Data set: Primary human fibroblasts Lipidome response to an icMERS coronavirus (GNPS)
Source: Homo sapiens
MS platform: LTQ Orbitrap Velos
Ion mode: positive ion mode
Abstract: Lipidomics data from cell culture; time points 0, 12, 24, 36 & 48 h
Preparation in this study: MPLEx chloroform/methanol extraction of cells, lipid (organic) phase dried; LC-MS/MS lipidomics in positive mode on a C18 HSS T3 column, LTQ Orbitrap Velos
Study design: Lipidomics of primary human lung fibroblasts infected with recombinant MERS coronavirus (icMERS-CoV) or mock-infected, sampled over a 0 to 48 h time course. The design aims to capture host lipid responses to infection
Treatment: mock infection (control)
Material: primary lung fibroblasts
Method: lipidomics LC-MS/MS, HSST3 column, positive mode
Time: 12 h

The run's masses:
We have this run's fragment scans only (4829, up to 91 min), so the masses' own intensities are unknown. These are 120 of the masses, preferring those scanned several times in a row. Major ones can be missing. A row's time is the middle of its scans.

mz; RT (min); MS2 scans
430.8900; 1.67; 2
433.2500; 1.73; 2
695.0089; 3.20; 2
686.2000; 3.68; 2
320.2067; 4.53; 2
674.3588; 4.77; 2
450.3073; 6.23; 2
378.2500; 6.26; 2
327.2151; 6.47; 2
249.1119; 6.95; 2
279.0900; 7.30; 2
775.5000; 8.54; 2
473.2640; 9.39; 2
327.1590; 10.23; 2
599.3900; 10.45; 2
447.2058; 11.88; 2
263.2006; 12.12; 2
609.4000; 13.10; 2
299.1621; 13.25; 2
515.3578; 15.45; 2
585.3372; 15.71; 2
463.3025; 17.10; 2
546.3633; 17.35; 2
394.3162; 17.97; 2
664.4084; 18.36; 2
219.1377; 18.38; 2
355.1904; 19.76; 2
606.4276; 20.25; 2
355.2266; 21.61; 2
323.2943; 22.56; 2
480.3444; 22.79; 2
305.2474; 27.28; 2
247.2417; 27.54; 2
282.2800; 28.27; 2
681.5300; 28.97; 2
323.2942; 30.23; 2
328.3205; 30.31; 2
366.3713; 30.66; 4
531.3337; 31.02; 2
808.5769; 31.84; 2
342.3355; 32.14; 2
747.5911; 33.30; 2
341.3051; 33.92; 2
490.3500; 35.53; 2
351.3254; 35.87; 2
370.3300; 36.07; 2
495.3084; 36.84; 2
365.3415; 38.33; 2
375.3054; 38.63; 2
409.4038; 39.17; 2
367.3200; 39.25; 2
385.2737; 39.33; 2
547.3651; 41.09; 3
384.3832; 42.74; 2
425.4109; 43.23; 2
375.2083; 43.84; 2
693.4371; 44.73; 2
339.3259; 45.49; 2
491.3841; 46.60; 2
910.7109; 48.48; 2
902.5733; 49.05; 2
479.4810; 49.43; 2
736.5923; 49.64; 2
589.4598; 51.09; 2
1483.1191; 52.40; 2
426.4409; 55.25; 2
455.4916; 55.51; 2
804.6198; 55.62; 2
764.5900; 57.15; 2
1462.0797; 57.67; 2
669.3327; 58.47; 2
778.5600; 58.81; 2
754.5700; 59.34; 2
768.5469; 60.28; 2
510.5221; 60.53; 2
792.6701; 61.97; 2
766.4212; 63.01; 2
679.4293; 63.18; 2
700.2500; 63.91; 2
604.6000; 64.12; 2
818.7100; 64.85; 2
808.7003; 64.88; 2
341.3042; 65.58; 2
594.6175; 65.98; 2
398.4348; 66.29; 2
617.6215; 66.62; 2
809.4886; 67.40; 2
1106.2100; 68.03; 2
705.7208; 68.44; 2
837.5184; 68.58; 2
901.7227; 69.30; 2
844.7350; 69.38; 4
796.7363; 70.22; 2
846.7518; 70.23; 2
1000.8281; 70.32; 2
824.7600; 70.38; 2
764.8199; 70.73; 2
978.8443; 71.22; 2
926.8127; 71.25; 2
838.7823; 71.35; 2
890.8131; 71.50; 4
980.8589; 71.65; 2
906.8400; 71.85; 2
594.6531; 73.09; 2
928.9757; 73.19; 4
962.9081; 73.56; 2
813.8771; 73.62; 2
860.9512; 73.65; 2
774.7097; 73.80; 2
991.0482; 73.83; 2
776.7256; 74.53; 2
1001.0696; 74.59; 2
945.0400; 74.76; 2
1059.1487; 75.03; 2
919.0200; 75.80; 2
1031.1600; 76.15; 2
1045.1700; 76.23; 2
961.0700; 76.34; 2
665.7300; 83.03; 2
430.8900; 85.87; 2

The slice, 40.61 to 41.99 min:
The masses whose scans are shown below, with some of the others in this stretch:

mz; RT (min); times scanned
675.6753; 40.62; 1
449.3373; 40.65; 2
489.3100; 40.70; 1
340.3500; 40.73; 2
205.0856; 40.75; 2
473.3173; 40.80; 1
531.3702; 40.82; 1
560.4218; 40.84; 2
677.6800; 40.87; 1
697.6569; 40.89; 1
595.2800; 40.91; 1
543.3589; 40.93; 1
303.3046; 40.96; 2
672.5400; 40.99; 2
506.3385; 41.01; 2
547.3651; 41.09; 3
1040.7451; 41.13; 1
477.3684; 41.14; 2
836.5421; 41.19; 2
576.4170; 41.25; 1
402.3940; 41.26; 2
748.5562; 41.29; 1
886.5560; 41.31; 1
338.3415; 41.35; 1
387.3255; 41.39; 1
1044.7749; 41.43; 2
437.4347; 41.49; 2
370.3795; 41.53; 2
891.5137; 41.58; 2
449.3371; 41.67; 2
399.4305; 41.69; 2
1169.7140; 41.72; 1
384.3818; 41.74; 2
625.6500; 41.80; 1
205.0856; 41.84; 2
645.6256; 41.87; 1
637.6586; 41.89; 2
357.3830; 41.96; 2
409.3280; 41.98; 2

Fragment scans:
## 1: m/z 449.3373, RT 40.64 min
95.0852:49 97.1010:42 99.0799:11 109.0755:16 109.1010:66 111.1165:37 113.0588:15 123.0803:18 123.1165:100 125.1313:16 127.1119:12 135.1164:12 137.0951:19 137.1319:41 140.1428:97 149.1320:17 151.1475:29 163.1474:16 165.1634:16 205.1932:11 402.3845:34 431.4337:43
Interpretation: Fragments with one fitting formula: 165.1634 C12H21+, 151.1475 C11H19+, 149.1320 C11H17+, 140.1428 C9H18N+, 137.1319 C10H17+, 135.1164 C10H15+, 125.1313 C9H17+, 123.1165 C9H15+, 111.1165 C8H15+, 109.1010 C8H13+, 109.0755 C6H9N2+, 97.1010 C7H13+, 95.0852 C7H11+. Candidate ion formulas, none certain: C26H45N2O4+, score 0.40. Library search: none.

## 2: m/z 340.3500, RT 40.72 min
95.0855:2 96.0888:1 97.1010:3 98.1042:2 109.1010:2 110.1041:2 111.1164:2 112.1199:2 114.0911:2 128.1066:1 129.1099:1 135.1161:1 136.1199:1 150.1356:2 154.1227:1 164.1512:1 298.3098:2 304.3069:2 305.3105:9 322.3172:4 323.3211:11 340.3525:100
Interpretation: Fragments with one fitting formula: 111.1164 C8H15+, 109.1010 C8H13+, 97.1010 C7H13+, 95.0855 C7H11+. No formula scored well. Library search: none.

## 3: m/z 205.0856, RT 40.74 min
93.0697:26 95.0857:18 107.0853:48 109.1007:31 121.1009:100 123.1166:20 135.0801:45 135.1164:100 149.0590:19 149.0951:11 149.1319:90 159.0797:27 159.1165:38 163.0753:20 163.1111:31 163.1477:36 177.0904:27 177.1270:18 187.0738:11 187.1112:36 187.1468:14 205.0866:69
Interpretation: Ion formula C12H13O3+; adduct and structure open.

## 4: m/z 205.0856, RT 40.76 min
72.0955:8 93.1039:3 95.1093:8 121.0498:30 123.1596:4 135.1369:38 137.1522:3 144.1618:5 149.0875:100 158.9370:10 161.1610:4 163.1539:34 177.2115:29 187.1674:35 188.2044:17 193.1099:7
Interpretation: Ion formula C12H13O3+; adduct and structure open. This scan alone may not settle the call. Much of the strong signal is not assigned to this ion.

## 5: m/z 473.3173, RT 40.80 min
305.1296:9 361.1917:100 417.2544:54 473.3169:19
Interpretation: Ion C29H46O3P+, likely [M+H]+ of C29H45O3P; structure open. Class: Benzene and substituted derivatives.
Fragment ions:
m/z 305.1296 C17H22O3P+
m/z 361.1917 C21H30O3P+
m/z 417.2544 C25H38O3P+ (loss of C4H8)
m/z 473.3169 precursor

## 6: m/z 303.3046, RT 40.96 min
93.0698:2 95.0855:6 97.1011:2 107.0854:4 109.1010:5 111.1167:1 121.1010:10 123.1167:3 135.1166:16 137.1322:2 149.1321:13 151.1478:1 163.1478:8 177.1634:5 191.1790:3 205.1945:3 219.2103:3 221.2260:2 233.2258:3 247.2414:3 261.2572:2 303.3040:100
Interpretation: Ion formula C22H39+; adduct and structure open.
Fragment ions:
m/z 93.0698 C7H9+
m/z 95.0855 C7H11+
m/z 97.1011 C7H13+
m/z 107.0854 C8H11+
m/z 109.1010 C8H13+
m/z 111.1167 C8H15+
m/z 121.1010 C9H13+
m/z 123.1167 C9H15+
m/z 135.1166 C10H15+
m/z 137.1322 C10H17+
m/z 149.1321 C11H17+
m/z 151.1478 C11H19+
m/z 163.1478 C12H19+
m/z 177.1634 C13H21+
m/z 191.1790 C14H23+
m/z 205.1945 C15H25+ (loss of C7H14)
m/z 219.2103 C16H27+ (loss of C6H12)
m/z 221.2260 C16H29+ (loss of C6H10)
m/z 233.2258 C17H29+ (loss of C5H10)
m/z 247.2414 C18H31+ (loss of C4H8)
m/z 261.2572 C19H33+ (loss of C3H6)
m/z 303.3040 precursor
Possible structures for C22H38 [M+H]+ (probability):
11% CCC=CCC=CCC=CCC=CCCCCCCCCC (in silico)
89% something else

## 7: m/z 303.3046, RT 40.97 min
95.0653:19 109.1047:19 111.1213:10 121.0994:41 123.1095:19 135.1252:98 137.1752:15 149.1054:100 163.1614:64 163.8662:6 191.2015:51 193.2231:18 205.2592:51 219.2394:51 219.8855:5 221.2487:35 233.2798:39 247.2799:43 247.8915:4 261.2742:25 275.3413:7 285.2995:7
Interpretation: Ion formula C22H39+; adduct and structure open. This scan alone may not settle the call. Much of the strong signal is not assigned to this ion.

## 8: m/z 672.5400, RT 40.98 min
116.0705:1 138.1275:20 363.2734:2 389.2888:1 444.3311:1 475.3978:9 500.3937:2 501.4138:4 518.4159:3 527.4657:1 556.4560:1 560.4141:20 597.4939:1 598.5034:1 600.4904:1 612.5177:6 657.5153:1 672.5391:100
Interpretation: Losses from the precursor: C2H4O2 to 612.5177. Candidate ion formulas, none certain: C38H74NO8+, score 0.54. The first would be C38H73NO8 as [M+H]+. Assuming C38H74NO8+: assigned ions: 612.5177 C36H70NO6+, 598.5034 C35H68NO6+, 560.4141 C30H58NO8+, 556.4560 C32H62NO6+, 527.4657 C32H63O5+, 501.4138 C29H57O6+, 500.3937 C28H54NO6+, 475.3978 C27H55O6+, 389.2888 C21H41O6+, 363.2734 C19H39O6+, 138.1275 C9H16N+, 116.0705 C5H10NO2+. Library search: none.

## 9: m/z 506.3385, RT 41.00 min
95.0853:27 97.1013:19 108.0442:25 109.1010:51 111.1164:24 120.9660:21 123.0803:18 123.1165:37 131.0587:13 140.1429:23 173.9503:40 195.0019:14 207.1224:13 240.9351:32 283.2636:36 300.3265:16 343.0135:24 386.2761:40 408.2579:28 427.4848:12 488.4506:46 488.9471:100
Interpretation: Fragments with one fitting formula: 140.1429 C9H18N+, 123.1165 C9H15+, 111.1164 C8H15+, 109.1010 C8H13+, 97.1013 C7H13+, 95.0853 C7H11+. No formula scored well. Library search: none.

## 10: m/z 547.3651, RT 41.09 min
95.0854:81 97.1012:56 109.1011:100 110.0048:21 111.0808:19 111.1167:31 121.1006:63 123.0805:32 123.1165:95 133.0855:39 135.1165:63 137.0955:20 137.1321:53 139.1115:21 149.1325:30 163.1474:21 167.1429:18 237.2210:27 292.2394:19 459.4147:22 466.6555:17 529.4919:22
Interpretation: Fragments with one fitting formula: 149.1325 C11H17+, 137.1321 C10H17+, 135.1165 C10H15+, 123.1165 C9H15+, 121.1006 C9H13+, 111.1167 C8H15+, 109.1011 C8H13+, 97.1012 C7H13+, 95.0854 C7H11+. Candidate ion formulas, none certain: C32H51O7+, score 0.16. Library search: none.

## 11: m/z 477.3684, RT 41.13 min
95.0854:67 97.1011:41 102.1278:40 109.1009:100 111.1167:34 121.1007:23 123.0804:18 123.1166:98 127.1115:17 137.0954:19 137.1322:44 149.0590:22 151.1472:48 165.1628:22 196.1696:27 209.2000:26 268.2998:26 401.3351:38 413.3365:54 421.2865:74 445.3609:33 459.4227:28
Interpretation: Fragments with one fitting formula: 137.1322 C10H17+, 123.1166 C9H15+, 121.1007 C9H13+, 111.1167 C8H15+, 109.1009 C8H13+, 102.1278 C6H16N+, 97.1011 C7H13+, 95.0854 C7H11+. No formula scored well. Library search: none.

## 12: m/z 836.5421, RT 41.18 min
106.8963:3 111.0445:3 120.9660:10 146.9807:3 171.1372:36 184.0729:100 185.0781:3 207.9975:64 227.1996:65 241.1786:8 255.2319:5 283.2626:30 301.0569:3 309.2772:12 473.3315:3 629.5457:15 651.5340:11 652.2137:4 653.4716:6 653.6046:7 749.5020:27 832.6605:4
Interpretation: A weak lead: PS 40:6, C46H78NO10P, [M+H]+.
Fragment ions:
m/z 171.1372 C10H19O2+
m/z 184.0729 C5H15NO4P+
m/z 227.1996 C14H27O2+
m/z 241.1786 C14H25O3+
m/z 255.2319 C16H31O2+
m/z 283.2626 C18H35O2+
m/z 309.2772 C20H37O2+

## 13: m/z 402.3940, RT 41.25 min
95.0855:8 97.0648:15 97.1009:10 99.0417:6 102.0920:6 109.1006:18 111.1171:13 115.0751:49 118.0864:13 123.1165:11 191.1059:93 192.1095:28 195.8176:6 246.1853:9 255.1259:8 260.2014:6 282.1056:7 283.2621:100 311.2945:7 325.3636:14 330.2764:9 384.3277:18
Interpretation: Fragments with one fitting formula: 123.1165 C9H15+, 118.0864 C5H12NO2+, 111.1171 C8H15+, 109.1006 C8H13+, 102.0920 C5H12NO+, 97.1009 C7H13+, 95.0855 C7H11+. Candidate ion formulas, none certain: C24H52NO3+, score 0.21. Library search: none.

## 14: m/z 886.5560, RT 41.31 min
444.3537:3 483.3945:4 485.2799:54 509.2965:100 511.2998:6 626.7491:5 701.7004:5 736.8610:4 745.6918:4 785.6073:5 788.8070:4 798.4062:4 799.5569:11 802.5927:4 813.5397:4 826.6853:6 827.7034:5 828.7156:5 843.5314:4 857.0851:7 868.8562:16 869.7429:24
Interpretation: Best ion formula, uncertain: C50H81NO10P+. This ion alone may not settle the call.

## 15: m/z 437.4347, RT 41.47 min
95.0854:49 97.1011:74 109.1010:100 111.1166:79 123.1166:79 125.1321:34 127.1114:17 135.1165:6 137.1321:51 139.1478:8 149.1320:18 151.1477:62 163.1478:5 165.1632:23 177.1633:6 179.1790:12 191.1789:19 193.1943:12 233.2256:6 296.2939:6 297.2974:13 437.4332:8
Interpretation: Ion C29H57O2+, likely [M+H]+ of C29H56O2; structure open.
Fragment ions:
m/z 95.0854 C7H11+
m/z 97.1011 C7H13+
m/z 109.1010 C8H13+
m/z 111.1166 C8H15+
m/z 123.1166 C9H15+
m/z 125.1321 C9H17+
m/z 127.1114 C8H15O+
m/z 135.1165 C10H15+
m/z 137.1321 C10H17+
m/z 139.1478 C10H19+
m/z 149.1320 C11H17+
m/z 151.1477 C11H19+
m/z 163.1478 C12H19+
m/z 165.1632 C12H21+
m/z 177.1633 C13H21+
m/z 179.1790 C13H23+
m/z 191.1789 C14H23+
m/z 193.1943 C14H25+
m/z 233.2256 C17H29+
m/z 437.4332 precursor

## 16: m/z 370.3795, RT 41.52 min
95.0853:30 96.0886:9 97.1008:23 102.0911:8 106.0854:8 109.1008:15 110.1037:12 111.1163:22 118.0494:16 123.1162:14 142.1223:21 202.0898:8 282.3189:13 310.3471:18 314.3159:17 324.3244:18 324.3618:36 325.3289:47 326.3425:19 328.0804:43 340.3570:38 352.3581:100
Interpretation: Losses from the precursor: C4H8 to 314.3159. Fragments with one fitting formula: 123.1162 C9H15+, 118.0494 C4H8NO3+, 111.1163 C8H15+, 109.1008 C8H13+, 106.0854 C4H12NO2+, 97.1008 C7H13+, 95.0853 C7H11+. No formula scored well. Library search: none.

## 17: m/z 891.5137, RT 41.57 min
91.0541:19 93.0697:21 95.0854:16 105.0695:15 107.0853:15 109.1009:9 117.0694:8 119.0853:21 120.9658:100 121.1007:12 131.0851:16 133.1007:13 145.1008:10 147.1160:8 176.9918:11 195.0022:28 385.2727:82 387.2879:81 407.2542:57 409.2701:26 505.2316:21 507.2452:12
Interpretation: Best ion formula, uncertain: C50H77NaO10P+. Class: Glycerophospholipids.
Fragment ions:
m/z 91.0541 C7H7+
m/z 93.0697 C7H9+
m/z 95.0854 C7H11+
m/z 105.0695 C8H9+
m/z 107.0853 C8H11+
m/z 109.1009 C8H13+
m/z 117.0694 C9H9+
m/z 119.0853 C9H11+
m/z 121.1007 C9H13+
m/z 131.0851 C10H11+
m/z 133.1007 C10H13+
m/z 145.1008 C11H13+
m/z 147.1160 C11H15+
m/z 176.9918 C3H7NaO5P+
m/z 195.0022 C3H9NaO6P+

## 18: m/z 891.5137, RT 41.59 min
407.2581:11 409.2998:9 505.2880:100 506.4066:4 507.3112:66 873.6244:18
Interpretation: Ion C50H77NaO10P+, likely [M+Na]+ of C50H77O10P; structure open. Class: Glycerophospholipids. This scan alone may not settle the call.

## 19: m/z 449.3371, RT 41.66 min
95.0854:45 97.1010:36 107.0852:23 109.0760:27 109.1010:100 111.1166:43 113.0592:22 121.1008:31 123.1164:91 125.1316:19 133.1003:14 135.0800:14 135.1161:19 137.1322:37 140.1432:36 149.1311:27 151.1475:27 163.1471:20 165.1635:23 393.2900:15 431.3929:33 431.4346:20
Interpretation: Fragments with one fitting formula: 165.1635 C12H21+, 151.1475 C11H19+, 140.1432 C9H18N+, 137.1322 C10H17+, 125.1316 C9H17+, 123.1164 C9H15+, 121.1008 C9H13+, 111.1166 C8H15+, 109.1010 C8H13+, 109.0760 C6H9N2+, 107.0852 C8H11+, 97.1010 C7H13+, 95.0854 C7H11+. Candidate ion formulas, none certain: C26H45N2O4+, score 0.46. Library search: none.

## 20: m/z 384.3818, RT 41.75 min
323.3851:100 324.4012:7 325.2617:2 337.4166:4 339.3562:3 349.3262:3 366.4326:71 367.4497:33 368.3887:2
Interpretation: Best ion formula, uncertain: C24H50NO2+. Much of the strong signal is not assigned to this ion.

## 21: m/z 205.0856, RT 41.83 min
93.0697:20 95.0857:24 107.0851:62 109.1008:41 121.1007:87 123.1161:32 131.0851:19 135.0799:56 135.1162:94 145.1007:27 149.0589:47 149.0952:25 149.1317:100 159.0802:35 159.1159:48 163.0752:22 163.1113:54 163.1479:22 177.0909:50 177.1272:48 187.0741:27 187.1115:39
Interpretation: Ion formula C12H13O3+; adduct and structure open.

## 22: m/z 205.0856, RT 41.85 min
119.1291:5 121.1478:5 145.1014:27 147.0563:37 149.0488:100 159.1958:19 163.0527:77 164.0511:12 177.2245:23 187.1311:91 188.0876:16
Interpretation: Ion formula C12H13O3+; adduct and structure open. This scan alone may not settle the call. Much of the strong signal is not assigned to this ion.

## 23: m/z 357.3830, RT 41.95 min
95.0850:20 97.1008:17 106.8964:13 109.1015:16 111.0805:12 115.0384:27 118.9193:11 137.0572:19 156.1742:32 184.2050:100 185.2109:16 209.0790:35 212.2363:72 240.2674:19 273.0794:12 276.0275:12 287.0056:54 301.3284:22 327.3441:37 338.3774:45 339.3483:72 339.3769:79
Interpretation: Fragments with one fitting formula: 156.1742 C10H22N+, 115.0384 C5H7O3+, 109.1015 C8H13+, 97.1008 C7H13+, 95.0850 C7H11+. No formula scored well. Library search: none.

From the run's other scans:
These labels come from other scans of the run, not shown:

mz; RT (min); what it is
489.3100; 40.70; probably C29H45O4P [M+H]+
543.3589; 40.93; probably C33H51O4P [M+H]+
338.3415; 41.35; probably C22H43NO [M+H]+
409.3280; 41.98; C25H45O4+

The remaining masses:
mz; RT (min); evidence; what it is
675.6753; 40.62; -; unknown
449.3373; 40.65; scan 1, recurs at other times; unknown (perhaps background, or a peak's tail)
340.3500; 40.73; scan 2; unknown
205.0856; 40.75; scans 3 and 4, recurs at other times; probably C12H13O3+ (perhaps background, or a peak's tail)
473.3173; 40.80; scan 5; probably C29H45O3P [M+H]+
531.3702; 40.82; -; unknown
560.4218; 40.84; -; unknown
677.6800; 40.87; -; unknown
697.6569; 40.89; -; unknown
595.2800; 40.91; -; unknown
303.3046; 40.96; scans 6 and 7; C22H39+
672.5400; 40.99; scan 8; unknown
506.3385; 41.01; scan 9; unknown
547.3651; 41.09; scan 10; unknown
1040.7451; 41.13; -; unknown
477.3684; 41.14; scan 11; unknown
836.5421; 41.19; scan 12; tentatively PS 40:6, C46H78NO10P [M+H]+
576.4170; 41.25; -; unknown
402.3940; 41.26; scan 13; unknown
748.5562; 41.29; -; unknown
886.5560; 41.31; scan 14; tentatively C50H81NO10P+
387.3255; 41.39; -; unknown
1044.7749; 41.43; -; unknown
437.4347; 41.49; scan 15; probably C29H56O2 [M+H]+
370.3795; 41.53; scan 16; unknown
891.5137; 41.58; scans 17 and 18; probably C50H77O10P [M+Na]+
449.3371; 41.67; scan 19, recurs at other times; unknown (perhaps background, or a peak's tail)
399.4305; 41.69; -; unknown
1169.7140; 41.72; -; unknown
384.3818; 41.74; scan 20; tentatively C24H50NO2+ (the spectrum may be mixed)
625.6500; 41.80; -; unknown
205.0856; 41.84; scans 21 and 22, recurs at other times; probably C12H13O3+ (perhaps background, or a peak's tail)
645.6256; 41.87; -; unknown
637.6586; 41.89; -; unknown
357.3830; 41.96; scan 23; unknown